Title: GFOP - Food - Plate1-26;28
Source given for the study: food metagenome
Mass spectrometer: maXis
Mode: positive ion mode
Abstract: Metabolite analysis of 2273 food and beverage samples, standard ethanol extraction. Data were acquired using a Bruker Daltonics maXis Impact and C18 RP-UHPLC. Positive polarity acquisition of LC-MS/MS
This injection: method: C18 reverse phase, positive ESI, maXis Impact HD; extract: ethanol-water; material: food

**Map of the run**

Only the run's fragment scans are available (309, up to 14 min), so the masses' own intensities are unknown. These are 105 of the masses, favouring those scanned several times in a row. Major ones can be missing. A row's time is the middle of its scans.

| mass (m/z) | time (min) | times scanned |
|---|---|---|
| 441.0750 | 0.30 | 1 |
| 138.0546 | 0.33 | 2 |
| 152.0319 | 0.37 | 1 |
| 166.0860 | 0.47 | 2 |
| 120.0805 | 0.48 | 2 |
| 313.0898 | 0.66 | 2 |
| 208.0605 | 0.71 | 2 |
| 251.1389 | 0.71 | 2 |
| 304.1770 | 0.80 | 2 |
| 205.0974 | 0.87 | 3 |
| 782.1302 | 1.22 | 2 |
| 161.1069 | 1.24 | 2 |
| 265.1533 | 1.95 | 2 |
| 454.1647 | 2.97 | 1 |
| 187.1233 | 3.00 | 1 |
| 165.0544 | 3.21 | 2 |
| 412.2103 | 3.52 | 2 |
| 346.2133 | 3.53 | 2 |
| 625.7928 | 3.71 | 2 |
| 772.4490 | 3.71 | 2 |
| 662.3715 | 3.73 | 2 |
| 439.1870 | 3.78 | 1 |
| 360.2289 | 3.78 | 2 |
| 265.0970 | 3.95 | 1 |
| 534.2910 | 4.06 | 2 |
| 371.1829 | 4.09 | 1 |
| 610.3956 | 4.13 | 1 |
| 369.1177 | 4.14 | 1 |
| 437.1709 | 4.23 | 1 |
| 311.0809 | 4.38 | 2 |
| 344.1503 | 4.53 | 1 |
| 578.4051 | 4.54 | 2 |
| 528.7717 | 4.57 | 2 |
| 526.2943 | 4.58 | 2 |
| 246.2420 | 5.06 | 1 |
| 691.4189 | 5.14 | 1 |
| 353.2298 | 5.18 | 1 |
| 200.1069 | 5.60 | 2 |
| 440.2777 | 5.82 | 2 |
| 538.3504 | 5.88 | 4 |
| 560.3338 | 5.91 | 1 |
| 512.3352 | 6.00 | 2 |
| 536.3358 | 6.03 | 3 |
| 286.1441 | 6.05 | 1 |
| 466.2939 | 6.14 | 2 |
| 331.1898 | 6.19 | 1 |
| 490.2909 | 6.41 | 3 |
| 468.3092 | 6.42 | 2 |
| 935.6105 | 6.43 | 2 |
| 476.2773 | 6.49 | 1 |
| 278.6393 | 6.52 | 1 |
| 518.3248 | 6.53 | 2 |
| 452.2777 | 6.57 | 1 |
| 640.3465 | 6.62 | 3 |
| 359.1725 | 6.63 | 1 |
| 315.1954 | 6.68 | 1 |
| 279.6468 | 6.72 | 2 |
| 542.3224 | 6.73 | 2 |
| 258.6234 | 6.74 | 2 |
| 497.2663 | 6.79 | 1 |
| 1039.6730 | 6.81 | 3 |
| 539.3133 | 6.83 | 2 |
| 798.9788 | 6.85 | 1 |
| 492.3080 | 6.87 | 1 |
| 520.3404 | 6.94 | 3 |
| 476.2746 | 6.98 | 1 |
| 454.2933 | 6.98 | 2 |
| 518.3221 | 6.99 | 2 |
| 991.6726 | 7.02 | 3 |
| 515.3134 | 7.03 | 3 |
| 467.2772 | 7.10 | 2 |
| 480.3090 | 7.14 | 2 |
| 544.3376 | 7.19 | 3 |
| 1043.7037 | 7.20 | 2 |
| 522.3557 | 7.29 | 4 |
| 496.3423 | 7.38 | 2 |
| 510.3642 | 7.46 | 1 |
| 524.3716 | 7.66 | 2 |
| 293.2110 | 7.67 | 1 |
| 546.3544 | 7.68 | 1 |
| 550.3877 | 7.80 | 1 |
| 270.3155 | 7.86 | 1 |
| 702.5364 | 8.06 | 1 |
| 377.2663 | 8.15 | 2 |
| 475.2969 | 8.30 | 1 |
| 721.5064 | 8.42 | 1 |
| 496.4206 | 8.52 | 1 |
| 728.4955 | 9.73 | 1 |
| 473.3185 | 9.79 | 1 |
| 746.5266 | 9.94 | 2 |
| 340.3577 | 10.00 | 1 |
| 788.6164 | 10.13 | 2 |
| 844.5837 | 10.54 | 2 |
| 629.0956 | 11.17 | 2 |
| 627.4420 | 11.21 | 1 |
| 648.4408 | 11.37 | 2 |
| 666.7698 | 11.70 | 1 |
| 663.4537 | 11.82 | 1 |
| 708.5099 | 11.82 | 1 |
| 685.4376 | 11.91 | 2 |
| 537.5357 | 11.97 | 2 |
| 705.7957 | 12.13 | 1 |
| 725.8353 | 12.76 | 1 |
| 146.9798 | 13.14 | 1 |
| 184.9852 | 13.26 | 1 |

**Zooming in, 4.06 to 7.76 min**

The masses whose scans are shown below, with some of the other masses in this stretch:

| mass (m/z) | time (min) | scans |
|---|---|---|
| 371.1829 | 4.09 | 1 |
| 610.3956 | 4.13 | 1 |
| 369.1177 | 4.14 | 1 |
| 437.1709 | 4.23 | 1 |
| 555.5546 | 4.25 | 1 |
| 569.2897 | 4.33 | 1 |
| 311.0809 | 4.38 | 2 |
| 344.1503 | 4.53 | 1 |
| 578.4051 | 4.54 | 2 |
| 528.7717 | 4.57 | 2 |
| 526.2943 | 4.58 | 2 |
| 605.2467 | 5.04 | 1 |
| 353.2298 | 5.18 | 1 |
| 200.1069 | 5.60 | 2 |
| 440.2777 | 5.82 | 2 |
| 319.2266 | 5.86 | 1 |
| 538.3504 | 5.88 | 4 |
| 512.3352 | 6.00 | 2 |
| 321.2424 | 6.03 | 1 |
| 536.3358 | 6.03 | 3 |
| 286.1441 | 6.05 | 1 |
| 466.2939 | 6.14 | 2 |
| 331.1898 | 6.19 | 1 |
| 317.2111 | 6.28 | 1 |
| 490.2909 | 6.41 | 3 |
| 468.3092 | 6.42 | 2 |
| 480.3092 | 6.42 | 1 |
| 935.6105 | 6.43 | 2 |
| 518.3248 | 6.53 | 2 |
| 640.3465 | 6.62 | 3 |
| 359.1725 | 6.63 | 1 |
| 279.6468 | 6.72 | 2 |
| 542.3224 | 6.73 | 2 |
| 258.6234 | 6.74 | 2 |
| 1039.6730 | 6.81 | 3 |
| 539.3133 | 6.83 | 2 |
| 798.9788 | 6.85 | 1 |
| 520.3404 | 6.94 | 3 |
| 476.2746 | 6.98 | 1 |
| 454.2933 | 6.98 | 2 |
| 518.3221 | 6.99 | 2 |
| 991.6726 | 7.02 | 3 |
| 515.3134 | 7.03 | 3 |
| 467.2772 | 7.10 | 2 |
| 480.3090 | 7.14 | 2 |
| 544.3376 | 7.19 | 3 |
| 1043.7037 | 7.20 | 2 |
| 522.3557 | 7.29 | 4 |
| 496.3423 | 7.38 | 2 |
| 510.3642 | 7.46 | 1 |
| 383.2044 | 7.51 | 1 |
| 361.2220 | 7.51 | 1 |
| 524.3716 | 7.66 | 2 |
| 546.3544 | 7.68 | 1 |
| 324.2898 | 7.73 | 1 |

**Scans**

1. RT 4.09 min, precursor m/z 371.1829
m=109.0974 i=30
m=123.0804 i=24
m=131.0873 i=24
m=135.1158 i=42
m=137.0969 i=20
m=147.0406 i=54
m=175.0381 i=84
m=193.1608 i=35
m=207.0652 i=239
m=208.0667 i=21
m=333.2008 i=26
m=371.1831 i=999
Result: Ion formula C20H28NaO5+; adduct and structure open. Another ion of the same compound would help confirm this.

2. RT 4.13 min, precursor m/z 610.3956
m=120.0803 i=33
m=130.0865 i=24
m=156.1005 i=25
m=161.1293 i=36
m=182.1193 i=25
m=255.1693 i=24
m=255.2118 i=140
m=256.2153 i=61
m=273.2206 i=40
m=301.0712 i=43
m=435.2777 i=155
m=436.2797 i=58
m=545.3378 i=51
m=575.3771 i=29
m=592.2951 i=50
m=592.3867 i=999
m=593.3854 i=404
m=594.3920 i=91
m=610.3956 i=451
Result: Fragment formulas: 592.3867 C33H54NO8+, 301.0712 C16H13O6+, 255.2118 C19H27+. Likely formula C33H55NO9 ([M+H]+, ion C33H56NO9+).
Chance of each structure for C33H55NO9 [M+H]+:
- 0.18 CC1C2C(CC3C4CCC5CC(OC6OC(CO)C(O)C(O)C6O)CCC5(C)C4CCC32C)OC12NCC(CO)CC2O (in silico)
- 0.82 something else

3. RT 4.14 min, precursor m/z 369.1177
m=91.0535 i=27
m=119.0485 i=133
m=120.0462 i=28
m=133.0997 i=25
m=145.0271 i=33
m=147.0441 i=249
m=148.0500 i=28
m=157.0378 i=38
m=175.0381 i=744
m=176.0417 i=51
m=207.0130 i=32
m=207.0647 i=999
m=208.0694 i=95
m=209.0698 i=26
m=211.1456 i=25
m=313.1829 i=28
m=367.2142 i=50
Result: Assigned ions: 207.0647 C11H11O4+, 175.0381 C10H7O3+, 147.0441 C9H7O2+, 119.0485 C8H7O+. Ion formula C17H21O9+; adduct and structure open. Class: Cinnamic acids and derivatives.

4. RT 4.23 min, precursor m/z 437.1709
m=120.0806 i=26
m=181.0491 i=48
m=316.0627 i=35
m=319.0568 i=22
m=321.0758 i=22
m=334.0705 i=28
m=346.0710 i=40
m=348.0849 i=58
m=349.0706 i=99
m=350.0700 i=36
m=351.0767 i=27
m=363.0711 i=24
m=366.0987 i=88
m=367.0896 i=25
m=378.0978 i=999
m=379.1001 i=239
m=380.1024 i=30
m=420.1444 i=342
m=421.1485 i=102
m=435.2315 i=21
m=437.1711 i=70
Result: Mass differences fit NH3 to 420.1444, C3H9N to 378.0978. Candidate ion formulas, none certain: C16H29N4O8S+, score 0.19. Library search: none.

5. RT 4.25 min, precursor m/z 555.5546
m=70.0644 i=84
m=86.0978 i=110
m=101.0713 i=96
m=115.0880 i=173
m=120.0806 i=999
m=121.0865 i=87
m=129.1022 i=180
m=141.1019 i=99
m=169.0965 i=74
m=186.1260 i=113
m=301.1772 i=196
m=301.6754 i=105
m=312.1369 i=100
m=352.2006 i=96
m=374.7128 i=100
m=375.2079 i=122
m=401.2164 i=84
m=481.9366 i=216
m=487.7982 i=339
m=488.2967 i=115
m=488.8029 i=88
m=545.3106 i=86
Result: By mass alone: 129.1022 C6H13N2O+, 120.0806 C8H10N+, 101.0713 C4H9N2O+, 70.0644 C4H8N+. Often a marker: 120.0806 (phenylalanine immonium); isomers are possible. No confident formula. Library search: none.

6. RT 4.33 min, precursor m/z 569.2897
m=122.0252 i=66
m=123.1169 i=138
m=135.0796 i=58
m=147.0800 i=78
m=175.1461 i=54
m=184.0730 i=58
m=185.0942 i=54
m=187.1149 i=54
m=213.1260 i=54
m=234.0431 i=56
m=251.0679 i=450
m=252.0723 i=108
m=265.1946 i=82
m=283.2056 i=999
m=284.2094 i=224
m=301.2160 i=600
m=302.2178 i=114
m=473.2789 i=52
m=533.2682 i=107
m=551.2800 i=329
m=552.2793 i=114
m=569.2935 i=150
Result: Mass differences fit H2O to 551.2800, 2 H2O to 533.2682. Peaks explained: 301.2160 C20H29O2+, 283.2056 C20H27O+. Likely formula C28H44N2O8S ([M+H]+, ion C28H45N2O8S+).
Chance of each structure for C28H44N2O8S [M+H]+:
- 0.50 leukotriene F4, CCCCCC=CCC=CC=CC=CC(SCC(NC(=O)CCC(N)C(=O)O)C(=O)O)C(O)CCCC(=O)O
- 0.05 CCCCCC=CCC=CC=CC=CC(NC(CCC(=O)SCC(N)C(=O)O)C(=O)O)C(O)CCCC(=O)O
- 0.05 CCCCCC=CCC=CC=CC=CC(SCC(N)C(=O)NC(CCC(=O)O)C(=O)O)C(O)CCCC(=O)O
- 0.40 something else

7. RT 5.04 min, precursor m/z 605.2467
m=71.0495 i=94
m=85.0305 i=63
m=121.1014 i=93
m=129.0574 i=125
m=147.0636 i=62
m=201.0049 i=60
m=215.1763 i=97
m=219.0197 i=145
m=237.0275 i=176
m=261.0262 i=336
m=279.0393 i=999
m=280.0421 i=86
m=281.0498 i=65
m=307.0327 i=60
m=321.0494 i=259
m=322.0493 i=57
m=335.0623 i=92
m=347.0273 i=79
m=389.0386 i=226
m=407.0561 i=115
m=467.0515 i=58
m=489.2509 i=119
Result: By mass alone: 121.1014 C9H13+, 71.0495 C4H7O+. Candidate ion formulas, none certain: C31H38N2NaO9+, score 0.12. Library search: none.

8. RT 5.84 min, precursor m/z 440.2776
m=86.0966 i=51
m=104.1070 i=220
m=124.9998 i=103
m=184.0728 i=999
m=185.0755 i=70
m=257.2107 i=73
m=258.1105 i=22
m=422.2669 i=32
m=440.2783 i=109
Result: Peaks explained: 184.0728 C5H15NO4P+, 104.1070 C5H14NO+. Lipid: LPC 12:0 (C20H42NO7P, [M+H]+).

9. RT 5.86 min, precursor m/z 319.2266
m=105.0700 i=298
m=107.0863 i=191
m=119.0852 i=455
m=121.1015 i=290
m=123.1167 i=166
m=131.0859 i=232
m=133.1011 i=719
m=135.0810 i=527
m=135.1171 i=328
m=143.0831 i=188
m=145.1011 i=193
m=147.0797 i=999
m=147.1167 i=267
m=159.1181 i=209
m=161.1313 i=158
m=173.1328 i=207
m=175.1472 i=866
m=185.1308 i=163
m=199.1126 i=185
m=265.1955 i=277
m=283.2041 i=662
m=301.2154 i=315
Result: Fragments: 175.1472 C13H19+, 147.0797 C10H11O+, 133.1011 C10H13+. Ion formula C20H31O3+; adduct and structure open.

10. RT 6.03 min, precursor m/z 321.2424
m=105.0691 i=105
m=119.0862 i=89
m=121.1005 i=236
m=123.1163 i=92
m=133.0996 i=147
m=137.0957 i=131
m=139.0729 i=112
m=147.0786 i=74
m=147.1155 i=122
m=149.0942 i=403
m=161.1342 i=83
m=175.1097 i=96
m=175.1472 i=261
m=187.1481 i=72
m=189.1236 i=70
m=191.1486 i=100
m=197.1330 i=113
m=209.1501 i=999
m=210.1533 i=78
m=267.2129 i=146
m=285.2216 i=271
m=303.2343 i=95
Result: Mass differences fit 2 H2O to 285.2216. Peaks explained: 285.2216 C20H29O+, 175.1472 C13H19+. Likely formula C20H32O3 ([M+H]+, ion C20H33O3+). Some main peaks are unassigned, so the spectrum may be mixed.

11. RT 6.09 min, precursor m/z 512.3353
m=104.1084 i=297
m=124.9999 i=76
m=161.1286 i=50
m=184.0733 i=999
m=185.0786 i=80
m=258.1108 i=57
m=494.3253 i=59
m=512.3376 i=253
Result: A weak lead: LPC 16:0;O, C24H50NO8P, [M+H]+.

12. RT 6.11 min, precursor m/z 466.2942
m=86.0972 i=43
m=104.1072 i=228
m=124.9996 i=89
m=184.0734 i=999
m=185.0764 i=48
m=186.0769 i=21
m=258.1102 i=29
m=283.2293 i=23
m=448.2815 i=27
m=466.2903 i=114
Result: Peaks explained: 184.0734 C5H15NO4P+, 104.1072 C5H14NO+. Fragments are those of a lysophosphatidylcholine. Mass fits LPC 14:1, C22H44NO7P, as [M+H]+. The chain is known only by its carbons and double bonds.

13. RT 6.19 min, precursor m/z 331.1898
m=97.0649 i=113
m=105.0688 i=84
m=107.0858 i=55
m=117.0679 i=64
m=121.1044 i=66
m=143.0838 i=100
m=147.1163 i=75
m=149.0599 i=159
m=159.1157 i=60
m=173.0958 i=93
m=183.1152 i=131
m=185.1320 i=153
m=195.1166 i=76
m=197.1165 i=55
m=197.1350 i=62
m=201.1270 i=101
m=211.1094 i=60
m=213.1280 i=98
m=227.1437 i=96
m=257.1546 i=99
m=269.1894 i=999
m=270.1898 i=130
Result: Fragment formulas: 269.1894 C19H25O+, 185.1320 C14H17+, 149.0599 C9H9O2+, 97.0649 C6H9O+. Ion formula C20H27O4+; adduct and structure open.

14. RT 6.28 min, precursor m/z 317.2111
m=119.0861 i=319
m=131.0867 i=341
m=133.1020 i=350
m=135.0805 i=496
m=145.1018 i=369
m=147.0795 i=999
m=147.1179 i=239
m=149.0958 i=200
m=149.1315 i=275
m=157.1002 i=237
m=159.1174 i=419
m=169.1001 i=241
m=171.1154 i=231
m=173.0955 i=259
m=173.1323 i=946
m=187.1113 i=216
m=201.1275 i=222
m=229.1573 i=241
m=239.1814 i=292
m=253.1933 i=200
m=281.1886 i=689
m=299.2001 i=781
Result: Mass differences fit H2O to 299.2001, 2 H2O to 281.1886. Assigned ions: 299.2001 C20H27O2+, 173.1323 C13H17+, 147.0795 C10H11O+. Likely Cafestol, CC12CCc3occc3C1CCC13CC(CCC12)C(O)(CO)C3 (C20H28O3, [M+H]+).
Chance of each structure for C20H28O3 [M+H]+:
- 0.81 Cafestol, CC12CCc3occc3C1CCC13CC(CCC12)C(O)(CO)C3
- 0.08 CC12CCc3occc3C1CCC13CC(CO)C(O)(CCC12)C3
- 0.07 CC1=CCCC2(C)OC2CCC(C)=CC2OC(=O)C(C)=C2CC1
- 0.04 something else

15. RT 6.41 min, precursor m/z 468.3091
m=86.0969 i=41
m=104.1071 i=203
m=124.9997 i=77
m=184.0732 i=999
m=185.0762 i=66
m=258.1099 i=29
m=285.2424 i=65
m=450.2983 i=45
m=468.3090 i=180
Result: Fragment formulas: 184.0732 C5H15NO4P+, 104.1071 C5H14NO+. Fragments are those of a lysophosphatidylcholine. Mass fits LPC 14:0, C22H46NO7P, as [M+H]+.

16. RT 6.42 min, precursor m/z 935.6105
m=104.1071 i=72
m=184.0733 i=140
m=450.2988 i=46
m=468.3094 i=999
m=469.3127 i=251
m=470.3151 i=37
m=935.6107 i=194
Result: Elutes with scan 15, and together they fit one molecule, C22H46NO7P, as [M+H]+ there and [2M+H]+ here. That would make the ion C44H93N2O14P2+.

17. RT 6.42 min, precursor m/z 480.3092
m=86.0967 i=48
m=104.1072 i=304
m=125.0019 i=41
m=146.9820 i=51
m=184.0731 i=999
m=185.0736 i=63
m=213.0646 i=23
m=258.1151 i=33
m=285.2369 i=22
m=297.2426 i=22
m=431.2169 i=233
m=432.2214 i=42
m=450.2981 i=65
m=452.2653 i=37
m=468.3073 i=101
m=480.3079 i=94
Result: A weak lead: LPC 15:1, C23H46NO7P, [M+H]+. A better scan would help confirm this.

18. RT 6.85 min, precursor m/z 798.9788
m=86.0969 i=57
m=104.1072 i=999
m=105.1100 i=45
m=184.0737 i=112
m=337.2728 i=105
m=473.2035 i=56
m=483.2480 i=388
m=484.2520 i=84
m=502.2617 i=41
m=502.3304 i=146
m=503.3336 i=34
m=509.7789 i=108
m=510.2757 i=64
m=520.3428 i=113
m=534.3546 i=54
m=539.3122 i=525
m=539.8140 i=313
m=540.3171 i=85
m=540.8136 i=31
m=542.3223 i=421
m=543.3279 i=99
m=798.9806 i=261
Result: By mass alone: 104.1072 C5H14NO+, 86.0969 C5H12N+. Often a marker: 104.1072 (choline); isomers are possible. No confident formula. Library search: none.

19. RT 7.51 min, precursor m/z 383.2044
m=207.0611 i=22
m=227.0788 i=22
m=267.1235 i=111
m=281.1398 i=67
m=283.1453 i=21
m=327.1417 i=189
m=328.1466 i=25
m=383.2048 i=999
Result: Mass differences fit C4H8 to 327.1417. Ion formula C18H32NaO7+; adduct and structure open. A better scan would help confirm this.

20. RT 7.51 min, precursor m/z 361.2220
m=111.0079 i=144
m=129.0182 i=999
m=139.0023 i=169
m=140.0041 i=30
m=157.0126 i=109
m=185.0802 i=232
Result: Assigned ions: 185.0802 C9H13O4+, 157.0126 C6H5O5+, 129.0182 C5H5O4+, 111.0079 C5H3O3+. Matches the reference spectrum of Tributyl citrate. Formula C18H32O7, ion [M+H]+, structure CCCCOC(=O)CC(O)(CC(=O)OCCCC)C(=O)OCCCC.

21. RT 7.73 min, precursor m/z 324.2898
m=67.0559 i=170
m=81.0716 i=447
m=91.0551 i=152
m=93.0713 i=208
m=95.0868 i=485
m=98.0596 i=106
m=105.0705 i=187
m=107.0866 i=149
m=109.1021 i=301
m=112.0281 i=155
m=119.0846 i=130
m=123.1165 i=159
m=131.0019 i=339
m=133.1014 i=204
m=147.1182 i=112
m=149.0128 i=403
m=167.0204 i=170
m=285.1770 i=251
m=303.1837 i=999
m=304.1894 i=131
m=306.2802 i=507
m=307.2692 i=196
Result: Mass differences fit H2O to 306.2802. Ion formula C20H38NO2+; adduct and structure open. A better scan would help confirm this. Some main peaks are unassigned, so the spectrum may be mixed.

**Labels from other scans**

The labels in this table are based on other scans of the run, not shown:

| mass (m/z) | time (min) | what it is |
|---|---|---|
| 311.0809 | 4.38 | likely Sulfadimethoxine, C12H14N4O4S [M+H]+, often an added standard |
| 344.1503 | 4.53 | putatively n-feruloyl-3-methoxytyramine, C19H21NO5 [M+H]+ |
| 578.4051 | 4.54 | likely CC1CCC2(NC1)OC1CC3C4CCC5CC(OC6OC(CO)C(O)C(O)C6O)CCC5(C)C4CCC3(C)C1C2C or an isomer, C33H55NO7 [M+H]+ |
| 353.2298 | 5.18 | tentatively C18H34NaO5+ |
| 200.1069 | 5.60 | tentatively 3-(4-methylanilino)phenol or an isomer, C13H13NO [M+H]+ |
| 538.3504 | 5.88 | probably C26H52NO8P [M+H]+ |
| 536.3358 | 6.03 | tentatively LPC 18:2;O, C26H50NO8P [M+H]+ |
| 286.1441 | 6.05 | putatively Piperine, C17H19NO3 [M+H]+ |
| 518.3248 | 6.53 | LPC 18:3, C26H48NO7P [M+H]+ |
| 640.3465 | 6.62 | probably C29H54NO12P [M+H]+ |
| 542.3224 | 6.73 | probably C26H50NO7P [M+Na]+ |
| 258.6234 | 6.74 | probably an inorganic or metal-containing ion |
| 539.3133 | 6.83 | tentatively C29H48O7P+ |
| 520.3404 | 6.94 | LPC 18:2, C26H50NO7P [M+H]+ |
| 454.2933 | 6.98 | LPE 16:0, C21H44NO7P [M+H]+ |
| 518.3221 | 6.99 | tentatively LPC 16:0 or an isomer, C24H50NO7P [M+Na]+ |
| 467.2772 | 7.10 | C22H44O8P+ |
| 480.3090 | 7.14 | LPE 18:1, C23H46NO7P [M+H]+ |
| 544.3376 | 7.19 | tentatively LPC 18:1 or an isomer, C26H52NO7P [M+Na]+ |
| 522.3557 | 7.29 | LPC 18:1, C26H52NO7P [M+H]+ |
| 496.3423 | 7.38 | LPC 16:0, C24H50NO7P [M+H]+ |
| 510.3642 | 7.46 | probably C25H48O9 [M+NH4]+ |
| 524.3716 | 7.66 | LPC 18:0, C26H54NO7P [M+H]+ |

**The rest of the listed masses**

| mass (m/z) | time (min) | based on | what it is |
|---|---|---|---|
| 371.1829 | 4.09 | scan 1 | probably C20H28NaO5+ |
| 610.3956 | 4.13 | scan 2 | probably C33H55NO9 [M+H]+ |
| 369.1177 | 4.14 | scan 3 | C17H21O9+ |
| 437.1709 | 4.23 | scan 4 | unknown |
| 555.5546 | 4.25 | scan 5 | unknown |
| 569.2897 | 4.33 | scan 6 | probably C28H44N2O8S [M+H]+ |
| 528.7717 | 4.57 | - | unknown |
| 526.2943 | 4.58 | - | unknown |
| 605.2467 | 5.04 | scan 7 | unknown |
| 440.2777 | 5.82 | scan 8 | LPC 12:0, C20H42NO7P [M+H]+ |
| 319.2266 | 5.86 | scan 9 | C20H31O3+ |
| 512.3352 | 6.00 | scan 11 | tentatively LPC 16:0;O, C24H50NO8P [M+H]+ |
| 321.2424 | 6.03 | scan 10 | probably C20H32O3 [M+H]+ (the spectrum may be mixed) |
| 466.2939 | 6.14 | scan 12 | LPC 14:1, C22H44NO7P [M+H]+ |
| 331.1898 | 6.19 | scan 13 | C20H27O4+ |
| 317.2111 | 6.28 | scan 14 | likely Cafestol, C20H28O3 [M+H]+ |
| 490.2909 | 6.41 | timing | probably [M+Na]+ of the molecule that gives 468.3092 (LPC 14:0) |
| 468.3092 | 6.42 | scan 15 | LPC 14:0, C22H46NO7P [M+H]+ |
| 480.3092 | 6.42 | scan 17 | tentatively LPC 15:1, C23H46NO7P [M+H]+ |
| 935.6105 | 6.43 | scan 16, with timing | probably [2M+H]+ of the molecule that gives 468.3092 (LPC 14:0) |
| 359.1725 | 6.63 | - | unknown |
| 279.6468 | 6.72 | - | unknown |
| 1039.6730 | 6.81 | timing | probably [2M+H]+ of the molecule that gives 542.3224 (C26H50NO7P) |
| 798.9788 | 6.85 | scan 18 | unknown |
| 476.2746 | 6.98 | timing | probably [M+Na]+ of the molecule that gives 454.2933 (LPE 16:0) |
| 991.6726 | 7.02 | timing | probably [2M+H]+ of the molecule that gives 518.3221 (tentatively LPC 16:0 or an isomer) |
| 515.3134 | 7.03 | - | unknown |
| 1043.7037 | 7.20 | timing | probably [2M+H]+ of the molecule that gives 544.3376 (tentatively LPC 18:1 or an isomer) |
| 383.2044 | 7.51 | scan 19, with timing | probably [M+Na]+ of the molecule that gives 361.2220 (putatively Tributyl citrate), usually a lab contaminant |
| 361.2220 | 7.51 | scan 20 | putatively Tributyl citrate, C18H32O7 [M+H]+, usually a lab contaminant |
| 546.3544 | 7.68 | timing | probably [M+Na]+ of the molecule that gives 524.3716 (LPC 18:0) |
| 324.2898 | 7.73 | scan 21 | probably C20H38NO2+ (the spectrum may be mixed) |

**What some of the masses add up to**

- At 6.42 min, 3 masses probably come from one molecule, LPC 14:0 (C22H46NO7P): 468.3092 [M+H]+, 490.2909 [M+Na]+ and 935.6105 [2M+H]+.
- At 6.73 min, 2 masses probably come from one molecule, C26H50NO7P: 542.3224 [M+Na]+ and 1039.6730 [2M+H]+.
- At 6.98 min, 2 masses probably come from one molecule, LPE 16:0 (C21H44NO7P): 454.2933 [M+H]+ and 476.2746 [M+Na]+.
- At 6.99 min, 2 masses probably come from one molecule, tentatively LPC 16:0 or an isomer (C24H50NO7P): 518.3221 [M+Na]+ and 991.6726 [2M+H]+.
- At 7.19 min, 2 masses probably come from one molecule, tentatively LPC 18:1 or an isomer (C26H52NO7P): 544.3376 [M+Na]+ and 1043.7037 [2M+H]+.
- At 7.51 min, 2 masses probably come from one molecule, putatively Tributyl citrate (C18H32O7), usually a lab contaminant: 361.2220 [M+H]+ and 383.2044 [M+Na]+.
- At 7.66 min, 2 masses probably come from one molecule, LPC 18:0 (C26H54NO7P): 524.3716 [M+H]+ and 546.3544 [M+Na]+.